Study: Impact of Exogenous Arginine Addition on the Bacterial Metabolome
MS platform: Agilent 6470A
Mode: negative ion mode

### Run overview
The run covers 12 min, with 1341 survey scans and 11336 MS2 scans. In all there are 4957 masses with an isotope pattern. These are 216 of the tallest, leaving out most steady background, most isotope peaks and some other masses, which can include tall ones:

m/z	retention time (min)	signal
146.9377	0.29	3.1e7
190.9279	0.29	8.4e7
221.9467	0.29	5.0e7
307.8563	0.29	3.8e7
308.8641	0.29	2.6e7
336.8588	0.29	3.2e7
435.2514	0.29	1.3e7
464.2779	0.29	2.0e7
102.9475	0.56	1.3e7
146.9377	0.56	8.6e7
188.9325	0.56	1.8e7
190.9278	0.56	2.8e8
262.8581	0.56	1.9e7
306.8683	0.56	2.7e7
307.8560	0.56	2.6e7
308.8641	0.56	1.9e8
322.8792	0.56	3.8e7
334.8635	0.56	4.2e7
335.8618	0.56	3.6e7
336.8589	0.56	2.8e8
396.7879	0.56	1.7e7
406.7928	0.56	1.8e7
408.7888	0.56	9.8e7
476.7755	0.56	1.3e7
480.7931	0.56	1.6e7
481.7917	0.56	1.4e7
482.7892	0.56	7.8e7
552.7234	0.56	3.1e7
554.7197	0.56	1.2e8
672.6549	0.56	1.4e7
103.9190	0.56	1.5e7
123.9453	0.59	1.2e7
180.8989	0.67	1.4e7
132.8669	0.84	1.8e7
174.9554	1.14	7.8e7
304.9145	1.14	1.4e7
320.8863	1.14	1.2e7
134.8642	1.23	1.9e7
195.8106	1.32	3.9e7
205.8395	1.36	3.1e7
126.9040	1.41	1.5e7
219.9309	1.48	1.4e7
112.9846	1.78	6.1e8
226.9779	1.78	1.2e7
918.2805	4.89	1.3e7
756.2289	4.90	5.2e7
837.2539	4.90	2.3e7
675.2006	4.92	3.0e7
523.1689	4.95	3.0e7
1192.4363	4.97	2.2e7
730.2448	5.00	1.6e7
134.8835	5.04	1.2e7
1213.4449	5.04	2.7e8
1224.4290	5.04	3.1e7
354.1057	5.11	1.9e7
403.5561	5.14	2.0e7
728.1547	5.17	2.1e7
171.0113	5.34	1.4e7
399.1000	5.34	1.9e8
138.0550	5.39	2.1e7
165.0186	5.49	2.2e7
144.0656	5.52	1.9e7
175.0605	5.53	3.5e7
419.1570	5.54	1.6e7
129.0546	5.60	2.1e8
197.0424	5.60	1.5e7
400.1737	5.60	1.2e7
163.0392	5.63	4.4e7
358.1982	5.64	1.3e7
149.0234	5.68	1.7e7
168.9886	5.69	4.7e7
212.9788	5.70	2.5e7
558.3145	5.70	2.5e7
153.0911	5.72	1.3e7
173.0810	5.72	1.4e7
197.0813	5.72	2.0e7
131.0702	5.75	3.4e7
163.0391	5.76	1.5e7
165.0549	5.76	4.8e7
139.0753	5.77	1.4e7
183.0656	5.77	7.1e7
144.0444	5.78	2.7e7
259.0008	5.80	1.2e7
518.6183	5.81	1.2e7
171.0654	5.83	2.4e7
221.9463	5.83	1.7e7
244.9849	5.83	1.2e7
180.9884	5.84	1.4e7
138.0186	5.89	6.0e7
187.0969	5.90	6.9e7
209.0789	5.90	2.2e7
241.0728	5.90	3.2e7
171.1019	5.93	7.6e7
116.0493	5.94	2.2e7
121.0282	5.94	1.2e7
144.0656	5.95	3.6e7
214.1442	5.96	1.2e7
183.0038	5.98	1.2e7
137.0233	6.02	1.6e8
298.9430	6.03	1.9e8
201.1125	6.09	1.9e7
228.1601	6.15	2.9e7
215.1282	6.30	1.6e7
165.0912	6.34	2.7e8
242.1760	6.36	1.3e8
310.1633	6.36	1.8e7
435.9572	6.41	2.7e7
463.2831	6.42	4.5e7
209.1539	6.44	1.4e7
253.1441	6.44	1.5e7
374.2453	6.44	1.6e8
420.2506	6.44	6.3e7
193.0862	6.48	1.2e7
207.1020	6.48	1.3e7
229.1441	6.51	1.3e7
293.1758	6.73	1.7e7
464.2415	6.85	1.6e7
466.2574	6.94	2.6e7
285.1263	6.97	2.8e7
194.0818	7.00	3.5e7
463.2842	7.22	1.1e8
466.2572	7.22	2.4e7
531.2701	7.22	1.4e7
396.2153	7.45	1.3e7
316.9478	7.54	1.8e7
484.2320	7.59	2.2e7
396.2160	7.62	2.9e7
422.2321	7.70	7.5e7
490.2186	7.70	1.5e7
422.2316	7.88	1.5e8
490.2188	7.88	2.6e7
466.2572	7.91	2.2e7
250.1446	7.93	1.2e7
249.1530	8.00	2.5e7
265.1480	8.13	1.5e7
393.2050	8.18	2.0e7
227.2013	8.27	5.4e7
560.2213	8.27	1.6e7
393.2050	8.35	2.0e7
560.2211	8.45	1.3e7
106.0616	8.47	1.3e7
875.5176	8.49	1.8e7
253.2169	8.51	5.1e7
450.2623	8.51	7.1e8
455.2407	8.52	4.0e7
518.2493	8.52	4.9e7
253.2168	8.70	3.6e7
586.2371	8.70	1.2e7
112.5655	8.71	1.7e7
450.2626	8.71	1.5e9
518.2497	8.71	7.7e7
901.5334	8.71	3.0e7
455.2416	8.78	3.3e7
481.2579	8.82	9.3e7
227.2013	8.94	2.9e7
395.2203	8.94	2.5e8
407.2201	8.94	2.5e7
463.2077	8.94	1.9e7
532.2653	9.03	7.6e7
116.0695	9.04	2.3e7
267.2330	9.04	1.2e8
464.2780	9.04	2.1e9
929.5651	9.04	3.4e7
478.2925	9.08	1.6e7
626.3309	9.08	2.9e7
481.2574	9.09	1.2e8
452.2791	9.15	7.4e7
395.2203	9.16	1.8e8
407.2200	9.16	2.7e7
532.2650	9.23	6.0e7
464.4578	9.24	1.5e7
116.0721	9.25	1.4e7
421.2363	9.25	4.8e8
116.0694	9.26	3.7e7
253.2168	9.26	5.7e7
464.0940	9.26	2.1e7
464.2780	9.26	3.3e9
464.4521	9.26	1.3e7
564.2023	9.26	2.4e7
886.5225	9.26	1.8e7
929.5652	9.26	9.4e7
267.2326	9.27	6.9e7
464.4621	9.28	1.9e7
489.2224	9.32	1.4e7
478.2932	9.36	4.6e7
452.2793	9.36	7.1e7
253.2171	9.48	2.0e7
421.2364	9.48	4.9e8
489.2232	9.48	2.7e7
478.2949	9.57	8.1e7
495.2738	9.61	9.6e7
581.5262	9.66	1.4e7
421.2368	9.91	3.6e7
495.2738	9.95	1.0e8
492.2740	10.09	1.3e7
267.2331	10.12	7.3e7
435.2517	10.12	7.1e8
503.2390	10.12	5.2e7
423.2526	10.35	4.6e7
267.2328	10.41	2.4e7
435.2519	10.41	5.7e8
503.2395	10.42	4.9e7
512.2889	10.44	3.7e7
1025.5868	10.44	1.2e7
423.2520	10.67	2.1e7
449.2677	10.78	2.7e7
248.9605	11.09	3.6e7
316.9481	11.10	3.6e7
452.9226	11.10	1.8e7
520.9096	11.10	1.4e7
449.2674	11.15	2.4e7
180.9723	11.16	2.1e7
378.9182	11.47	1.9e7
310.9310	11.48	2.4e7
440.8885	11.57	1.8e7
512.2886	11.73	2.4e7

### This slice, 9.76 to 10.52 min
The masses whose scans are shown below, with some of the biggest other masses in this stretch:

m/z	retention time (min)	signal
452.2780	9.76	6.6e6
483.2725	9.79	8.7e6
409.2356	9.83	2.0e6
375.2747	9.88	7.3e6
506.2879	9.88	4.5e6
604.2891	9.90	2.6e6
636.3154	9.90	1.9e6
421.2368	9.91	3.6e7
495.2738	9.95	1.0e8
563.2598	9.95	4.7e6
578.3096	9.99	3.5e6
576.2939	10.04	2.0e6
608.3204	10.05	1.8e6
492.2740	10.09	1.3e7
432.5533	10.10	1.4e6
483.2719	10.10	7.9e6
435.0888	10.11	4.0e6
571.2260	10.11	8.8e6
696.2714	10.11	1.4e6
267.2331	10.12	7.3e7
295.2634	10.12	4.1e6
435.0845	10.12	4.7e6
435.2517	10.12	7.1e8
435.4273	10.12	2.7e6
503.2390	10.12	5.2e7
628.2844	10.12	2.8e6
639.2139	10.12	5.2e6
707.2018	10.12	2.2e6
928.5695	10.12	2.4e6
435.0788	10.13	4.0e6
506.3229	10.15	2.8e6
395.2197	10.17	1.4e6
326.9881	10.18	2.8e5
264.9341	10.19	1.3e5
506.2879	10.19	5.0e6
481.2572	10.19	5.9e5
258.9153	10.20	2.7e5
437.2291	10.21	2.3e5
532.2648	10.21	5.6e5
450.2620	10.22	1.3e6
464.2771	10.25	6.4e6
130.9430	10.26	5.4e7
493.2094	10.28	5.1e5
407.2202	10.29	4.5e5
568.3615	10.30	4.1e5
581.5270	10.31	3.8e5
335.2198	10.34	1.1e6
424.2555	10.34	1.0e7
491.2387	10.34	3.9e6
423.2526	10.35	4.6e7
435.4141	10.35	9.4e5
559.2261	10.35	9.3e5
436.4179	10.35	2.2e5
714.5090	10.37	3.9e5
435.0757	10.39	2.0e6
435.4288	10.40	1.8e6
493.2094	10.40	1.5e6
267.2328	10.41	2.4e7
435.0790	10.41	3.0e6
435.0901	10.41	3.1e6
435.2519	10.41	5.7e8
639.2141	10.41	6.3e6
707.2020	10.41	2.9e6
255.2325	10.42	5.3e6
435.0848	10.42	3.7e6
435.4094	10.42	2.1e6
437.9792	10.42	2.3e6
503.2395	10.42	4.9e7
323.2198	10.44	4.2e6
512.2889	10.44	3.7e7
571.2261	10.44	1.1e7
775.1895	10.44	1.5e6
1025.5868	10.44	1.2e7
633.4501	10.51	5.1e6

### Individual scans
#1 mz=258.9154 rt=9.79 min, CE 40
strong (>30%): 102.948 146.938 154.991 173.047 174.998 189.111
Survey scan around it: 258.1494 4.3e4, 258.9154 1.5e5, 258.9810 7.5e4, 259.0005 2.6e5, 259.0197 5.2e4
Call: Likely inorganic or metal-containing ion. (p = 0.80) The spectrum may be mixed.

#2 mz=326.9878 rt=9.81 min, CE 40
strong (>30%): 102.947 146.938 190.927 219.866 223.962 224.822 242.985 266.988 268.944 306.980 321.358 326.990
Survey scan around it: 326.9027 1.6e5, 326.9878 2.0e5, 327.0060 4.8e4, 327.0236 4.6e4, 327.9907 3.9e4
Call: Likely inorganic or metal-containing ion. (p = 0.65) The spectrum may be mixed.

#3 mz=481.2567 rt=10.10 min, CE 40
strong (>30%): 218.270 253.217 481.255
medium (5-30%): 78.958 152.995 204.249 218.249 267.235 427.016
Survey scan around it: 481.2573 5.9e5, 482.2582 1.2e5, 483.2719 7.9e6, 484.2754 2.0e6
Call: The ion is C22H42O9P-. (p = 0.94) Likely class: Glycerophospholipids. Another ion of the same compound would help confirm this.

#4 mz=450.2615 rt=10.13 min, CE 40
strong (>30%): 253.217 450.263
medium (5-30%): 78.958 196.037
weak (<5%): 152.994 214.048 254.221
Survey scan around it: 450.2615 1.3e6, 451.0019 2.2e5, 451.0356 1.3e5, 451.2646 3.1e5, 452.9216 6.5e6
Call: Level 3: LPE 16:1 | C21H42NO7P | [M-H]-.

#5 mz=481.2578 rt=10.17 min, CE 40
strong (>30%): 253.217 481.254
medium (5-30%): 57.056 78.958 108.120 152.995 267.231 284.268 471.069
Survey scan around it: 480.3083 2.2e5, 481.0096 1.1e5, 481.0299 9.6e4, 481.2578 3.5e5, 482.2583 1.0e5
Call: The ion is C22H42O9P-. (p = 1.00)

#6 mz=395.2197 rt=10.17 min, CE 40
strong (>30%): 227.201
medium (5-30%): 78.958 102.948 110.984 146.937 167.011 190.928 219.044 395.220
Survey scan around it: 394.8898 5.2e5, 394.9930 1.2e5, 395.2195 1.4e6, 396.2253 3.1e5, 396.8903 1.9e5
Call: Likely formula C18H37O7P ([M-H]-, ion C18H36O7P-). (p = 0.96). Likely class: Glycerophospholipids.
Structure candidates for C18H37O7P [M-H]-, most likely first: 0.14 CCCCCCCCCCCCCC(=O)OCC(O)COP(=O)(O)OC (in silico); 0.05 (2-methoxy-3-phosphonooxypropyl) tetradecanoate, CCCCCCCCCCCCCC(=O)OCC(COP(=O)(O)O)OC; 0.04 CCCCCCCCCCCCCC(=O)OC(CO)COP(=O)(O)OC (in silico); 0.77 something else

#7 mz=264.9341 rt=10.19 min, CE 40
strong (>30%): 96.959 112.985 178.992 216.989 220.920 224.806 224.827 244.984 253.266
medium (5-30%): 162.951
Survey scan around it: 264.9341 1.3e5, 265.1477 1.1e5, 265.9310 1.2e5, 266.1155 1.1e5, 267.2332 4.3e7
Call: Likely inorganic or metal-containing ion. (p = 0.65)

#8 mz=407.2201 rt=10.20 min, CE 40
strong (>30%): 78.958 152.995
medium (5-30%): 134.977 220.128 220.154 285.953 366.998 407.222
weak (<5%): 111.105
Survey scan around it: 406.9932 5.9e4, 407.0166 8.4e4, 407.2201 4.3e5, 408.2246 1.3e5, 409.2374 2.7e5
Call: [M-H]- of LPA 16:1, C19H37O7P. (p = 0.95)

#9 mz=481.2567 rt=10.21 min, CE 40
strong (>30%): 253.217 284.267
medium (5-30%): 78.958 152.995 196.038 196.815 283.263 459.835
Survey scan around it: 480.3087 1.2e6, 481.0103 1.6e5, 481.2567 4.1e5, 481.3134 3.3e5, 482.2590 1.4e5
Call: Fragment formulas: 253.217 C16H29O2-, 78.958 O3P-. The ion is C22H42O9P-. (p = 0.96) Likely class: Glycerophospholipids.

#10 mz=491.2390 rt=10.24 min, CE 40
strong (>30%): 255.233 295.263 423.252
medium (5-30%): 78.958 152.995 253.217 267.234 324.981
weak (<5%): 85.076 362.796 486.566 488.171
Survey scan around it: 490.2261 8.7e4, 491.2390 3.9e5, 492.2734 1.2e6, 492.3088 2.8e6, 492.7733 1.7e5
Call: [M-H+HCOONa]- of C20H41O7P; a weak lead is CCCCCCCCCCCCCCCC(=O)OCC(O)COP(=O)(O)OC or something close to it. (p = 0.51) Likely class: Glycerophospholipids. Another ion of the same compound would help confirm this.

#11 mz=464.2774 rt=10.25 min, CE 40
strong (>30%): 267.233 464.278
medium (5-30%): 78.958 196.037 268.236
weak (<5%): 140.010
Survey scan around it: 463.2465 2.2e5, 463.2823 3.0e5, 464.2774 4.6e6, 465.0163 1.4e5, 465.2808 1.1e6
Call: Fragments are those of a lysophosphatidylethanolamine. Mass fits LPE 17:1, C22H44NO7P, as [M-H]-.

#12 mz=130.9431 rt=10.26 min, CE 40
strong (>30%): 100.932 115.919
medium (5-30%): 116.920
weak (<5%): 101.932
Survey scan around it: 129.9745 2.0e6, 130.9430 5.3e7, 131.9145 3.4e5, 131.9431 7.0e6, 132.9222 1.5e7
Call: Likely inorganic or metal-containing ion. (p = 0.80)

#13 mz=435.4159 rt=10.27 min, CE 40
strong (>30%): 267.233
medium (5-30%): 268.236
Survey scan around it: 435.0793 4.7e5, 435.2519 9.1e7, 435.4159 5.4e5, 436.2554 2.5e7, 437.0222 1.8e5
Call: Tentative formulas, best first: C29H55O2- 0.48. The spectrum may be mixed.

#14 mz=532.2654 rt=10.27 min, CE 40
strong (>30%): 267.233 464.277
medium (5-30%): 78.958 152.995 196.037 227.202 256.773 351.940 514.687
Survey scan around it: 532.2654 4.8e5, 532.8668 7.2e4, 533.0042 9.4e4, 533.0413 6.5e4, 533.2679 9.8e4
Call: A weak lead: LPE 17:1, C22H44NO7P, [M-H+HCOONa]-. Another ion of the same compound would help confirm this. (p = 0.51)

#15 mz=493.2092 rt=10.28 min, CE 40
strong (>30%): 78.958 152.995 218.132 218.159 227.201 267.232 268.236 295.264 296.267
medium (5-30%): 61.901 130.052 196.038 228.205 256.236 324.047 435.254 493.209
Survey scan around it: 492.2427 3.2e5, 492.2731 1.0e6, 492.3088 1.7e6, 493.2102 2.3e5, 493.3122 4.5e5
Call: Tentative formulas, best first: C19H34N4O9P- 0.08. The spectrum may be mixed.

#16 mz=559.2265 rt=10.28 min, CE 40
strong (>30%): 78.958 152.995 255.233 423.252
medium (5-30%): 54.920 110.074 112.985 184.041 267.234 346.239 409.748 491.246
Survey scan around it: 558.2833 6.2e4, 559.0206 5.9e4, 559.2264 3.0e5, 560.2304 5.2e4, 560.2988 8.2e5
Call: Tentative formulas, best first: C21H40N2O13P- 0.08.

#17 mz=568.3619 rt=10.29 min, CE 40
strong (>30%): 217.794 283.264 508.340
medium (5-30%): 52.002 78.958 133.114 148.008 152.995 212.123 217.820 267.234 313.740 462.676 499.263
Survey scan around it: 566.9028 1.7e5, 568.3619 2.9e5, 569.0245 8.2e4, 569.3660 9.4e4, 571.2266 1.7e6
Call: [M+HCOO]- of LPC 18:0, C26H54NO7P (rule-based lipid annotation). Branching and the place of the chain on the backbone are not determined.

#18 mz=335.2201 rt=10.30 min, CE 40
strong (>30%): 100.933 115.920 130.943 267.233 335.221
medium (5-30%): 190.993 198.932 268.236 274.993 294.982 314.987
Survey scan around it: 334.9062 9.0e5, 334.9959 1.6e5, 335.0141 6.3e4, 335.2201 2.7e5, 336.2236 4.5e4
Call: Tentative composition C18H32NaO4-. Another ion of the same compound would help confirm this. Some main peaks are unassigned, so the spectrum may be mixed. The spectrum may be mixed.

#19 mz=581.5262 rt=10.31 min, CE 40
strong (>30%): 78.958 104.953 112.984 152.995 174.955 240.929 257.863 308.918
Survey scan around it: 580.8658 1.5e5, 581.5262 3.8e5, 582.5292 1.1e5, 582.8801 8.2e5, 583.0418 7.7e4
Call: Likely inorganic or metal-containing ion. (p = 0.80)

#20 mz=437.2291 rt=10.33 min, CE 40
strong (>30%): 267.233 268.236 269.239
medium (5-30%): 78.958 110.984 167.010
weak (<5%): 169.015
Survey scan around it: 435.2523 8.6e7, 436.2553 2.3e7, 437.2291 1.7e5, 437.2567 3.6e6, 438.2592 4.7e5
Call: Tentative composition C20H38O8P-. Another ion of the same compound would help confirm this. (p = 0.87) The spectrum may be mixed.

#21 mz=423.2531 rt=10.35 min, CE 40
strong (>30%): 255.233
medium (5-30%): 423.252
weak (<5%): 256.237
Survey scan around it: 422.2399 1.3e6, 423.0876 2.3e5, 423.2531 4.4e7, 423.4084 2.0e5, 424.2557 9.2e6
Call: Appears at about the same time as scan 10, and the two masses fit one molecule, C20H41O7P, as [M-H+HCOONa]- there and [M-H]- here. [M-H]- of C20H41O7P; a weak lead is CCCCCCCCCCCCCCCC(=O)OCC(O)COP(=O)(O)OC or something close to it. (p = 0.56) Likely class: Glycerophospholipids.

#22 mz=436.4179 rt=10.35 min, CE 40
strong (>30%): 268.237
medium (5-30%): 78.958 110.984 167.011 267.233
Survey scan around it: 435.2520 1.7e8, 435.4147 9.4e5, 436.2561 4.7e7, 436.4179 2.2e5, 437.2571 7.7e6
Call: Tentative formulas, best first: C28H54NO2- 0.53. Top candidate: [M-H]- of C28H55NO2. The spectrum may be mixed.

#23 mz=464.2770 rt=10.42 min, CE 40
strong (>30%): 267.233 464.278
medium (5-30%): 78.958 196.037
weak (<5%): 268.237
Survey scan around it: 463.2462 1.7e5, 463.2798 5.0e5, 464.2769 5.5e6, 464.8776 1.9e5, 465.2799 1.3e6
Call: Fragments: 267.233 C17H31O2-, 78.958 O3P-. LPE 17:1, C22H44NO7P, [M-H]-; lysophosphatidylethanolamine by its class-specific fragments.

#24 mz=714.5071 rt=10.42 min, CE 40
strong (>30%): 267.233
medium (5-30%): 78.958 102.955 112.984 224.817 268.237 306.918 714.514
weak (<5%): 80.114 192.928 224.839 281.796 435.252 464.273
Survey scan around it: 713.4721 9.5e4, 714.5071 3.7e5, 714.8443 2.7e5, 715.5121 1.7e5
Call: Assigned product ions: 464.273 C22H43NO7P-, 435.252 C21H40O7P-, 267.233 C17H31O2-, 78.958 O3P-. Tentative composition C39H73NO8P-. (p = 0.62).
Structure candidates for C39H74NO8P [M-H]-, most likely first: 0.09 CCCCCCCC=CCCCCCCCC(=O)NCCOP(=O)(O)OCC(O)COC(=O)CCCCCCCC=CCCCCCCC; 0.05 CCCCCCC1CC1CCCCCCCC(=O)OCC(COP(=O)(O)OCCN)OC(=O)CCCCCCCC1CC1CCCCCC; 0.86 something else

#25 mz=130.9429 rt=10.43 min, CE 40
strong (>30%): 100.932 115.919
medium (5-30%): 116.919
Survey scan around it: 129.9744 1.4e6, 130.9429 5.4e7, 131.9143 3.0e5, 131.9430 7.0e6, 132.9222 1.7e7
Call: Likely inorganic or metal-containing ion. (p = 0.80)

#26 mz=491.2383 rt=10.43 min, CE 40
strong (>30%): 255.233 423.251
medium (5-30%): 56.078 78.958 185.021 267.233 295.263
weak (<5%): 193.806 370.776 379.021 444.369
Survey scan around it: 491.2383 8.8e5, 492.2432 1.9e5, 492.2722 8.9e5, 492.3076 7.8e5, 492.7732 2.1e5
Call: [M-H+HCOONa]- of C20H41O7P; a weak lead is CCCCCCCCCCCCCCCC(=O)OCC(O)COP(=O)(O)OC or something close to it. (p = 0.51) Likely class: Glycerophospholipids. Another ion of the same compound would help confirm this.

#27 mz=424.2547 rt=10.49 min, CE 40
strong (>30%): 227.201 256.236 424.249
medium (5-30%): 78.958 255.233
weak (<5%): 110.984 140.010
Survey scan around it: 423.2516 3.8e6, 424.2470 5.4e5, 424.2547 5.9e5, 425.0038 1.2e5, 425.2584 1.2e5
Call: Likely formula C20H41O7P ([M-H]-, ion C20H40O7P-). (p = 0.90) Likely class: Glycerophospholipids. The selected precursor is its M+1 isotope peak. The spectrum may be mixed.

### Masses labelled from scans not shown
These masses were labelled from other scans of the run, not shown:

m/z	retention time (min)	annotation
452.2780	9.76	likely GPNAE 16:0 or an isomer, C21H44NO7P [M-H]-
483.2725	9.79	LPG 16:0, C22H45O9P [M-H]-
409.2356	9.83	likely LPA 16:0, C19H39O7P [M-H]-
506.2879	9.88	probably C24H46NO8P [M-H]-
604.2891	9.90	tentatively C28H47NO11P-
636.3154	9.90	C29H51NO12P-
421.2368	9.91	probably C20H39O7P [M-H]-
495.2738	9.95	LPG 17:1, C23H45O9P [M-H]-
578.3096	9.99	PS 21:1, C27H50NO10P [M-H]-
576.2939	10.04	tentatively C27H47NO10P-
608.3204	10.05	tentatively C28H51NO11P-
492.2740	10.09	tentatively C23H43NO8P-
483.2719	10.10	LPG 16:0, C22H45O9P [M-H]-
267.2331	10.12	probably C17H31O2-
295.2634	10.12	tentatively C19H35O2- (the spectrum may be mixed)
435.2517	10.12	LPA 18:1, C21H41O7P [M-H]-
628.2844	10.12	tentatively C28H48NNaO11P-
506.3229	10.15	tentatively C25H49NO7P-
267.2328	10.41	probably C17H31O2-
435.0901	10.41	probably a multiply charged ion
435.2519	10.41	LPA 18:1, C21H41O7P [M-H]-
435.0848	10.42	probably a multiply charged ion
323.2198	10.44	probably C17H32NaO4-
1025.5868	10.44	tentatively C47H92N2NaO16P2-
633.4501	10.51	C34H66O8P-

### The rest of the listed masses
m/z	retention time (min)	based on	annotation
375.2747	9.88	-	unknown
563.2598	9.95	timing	probably [M-H+HCOONa]- of the molecule that gives 495.2738 (LPG 17:1)
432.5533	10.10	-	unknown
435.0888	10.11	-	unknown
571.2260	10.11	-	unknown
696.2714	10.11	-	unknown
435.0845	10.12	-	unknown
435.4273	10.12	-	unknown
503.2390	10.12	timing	probably [M-H+HCOONa]- of the molecule that gives 435.2517 (LPA 18:1)
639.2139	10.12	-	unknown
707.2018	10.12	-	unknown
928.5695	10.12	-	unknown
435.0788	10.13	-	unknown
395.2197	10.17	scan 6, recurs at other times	probably C18H37O7P [M-H]- (perhaps background, or a peak's tail)
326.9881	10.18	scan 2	probably an inorganic or metal-containing ion
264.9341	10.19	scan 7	probably an inorganic or metal-containing ion
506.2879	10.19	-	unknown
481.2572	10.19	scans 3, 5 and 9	probably C22H42O9P-
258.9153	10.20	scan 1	probably an inorganic or metal-containing ion
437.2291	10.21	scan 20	tentatively C20H38O8P- (the spectrum may be mixed)
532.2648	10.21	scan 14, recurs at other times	tentatively LPE 17:1, C22H44NO7P [M-H+HCOONa]-, often an added standard (perhaps background, or a peak's tail)
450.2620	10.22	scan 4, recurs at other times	LPE 16:1, C21H42NO7P [M-H]- (perhaps background, or a peak's tail)
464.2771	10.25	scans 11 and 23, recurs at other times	LPE 17:1, C22H44NO7P [M-H]- (perhaps background, or a peak's tail)
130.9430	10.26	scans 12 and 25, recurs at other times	probably an inorganic or metal-containing ion (perhaps background, or a peak's tail)
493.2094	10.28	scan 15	unknown
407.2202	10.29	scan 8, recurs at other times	LPA 16:1, C19H37O7P [M-H]- (perhaps background, or a peak's tail)
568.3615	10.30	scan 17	LPC 18:0, C26H54NO7P [M+HCOO]-
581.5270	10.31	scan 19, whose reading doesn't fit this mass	unknown
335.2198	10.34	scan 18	tentatively C18H32NaO4- (the spectrum may be mixed)
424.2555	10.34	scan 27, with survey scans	probably an isotope peak of 423.2526
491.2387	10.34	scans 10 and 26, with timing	probably [M-H+HCOONa]- of the molecule that gives 423.2526 (tentatively CCCCCCCCCCCCCCCC(=O)OCC(O)COP(=O)(O)OC or an isomer)
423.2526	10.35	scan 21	tentatively CCCCCCCCCCCCCCCC(=O)OCC(O)COP(=O)(O)OC or an isomer, C20H41O7P [M-H]-
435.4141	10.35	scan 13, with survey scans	probably an isotope peak of 435.0790
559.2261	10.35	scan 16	unknown
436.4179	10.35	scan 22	unknown
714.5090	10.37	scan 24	tentatively C39H73NO8P-
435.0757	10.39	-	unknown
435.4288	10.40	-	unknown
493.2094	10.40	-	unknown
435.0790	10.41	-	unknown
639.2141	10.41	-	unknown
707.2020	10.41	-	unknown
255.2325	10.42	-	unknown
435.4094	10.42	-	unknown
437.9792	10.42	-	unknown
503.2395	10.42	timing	probably [M-H+HCOONa]- of the molecule that gives 435.2519 (LPA 18:1)
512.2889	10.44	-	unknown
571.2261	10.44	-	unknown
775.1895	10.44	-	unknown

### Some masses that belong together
- At 9.95 min, 2 masses probably come from one molecule, LPG 17:1 (C23H45O9P): 495.2738 [M-H]- and 563.2598 [M-H+HCOONa]-.
- At 10.12 min, 2 masses probably come from one molecule, LPA 18:1 (C21H41O7P): 435.2517 [M-H]- and 503.2390 [M-H+HCOONa]-.
- At 10.35 min, 2 masses probably come from one molecule, tentatively CCCCCCCCCCCCCCCC(=O)OCC(O)COP(=O)(O)OC or an isomer (C20H41O7P): 423.2526 [M-H]- and 491.2387 [M-H+HCOONa]-.
- At 10.41 min, 2 masses probably come from one molecule, LPA 18:1 (C21H41O7P): 435.2519 [M-H]- and 503.2395 [M-H+HCOONa]-.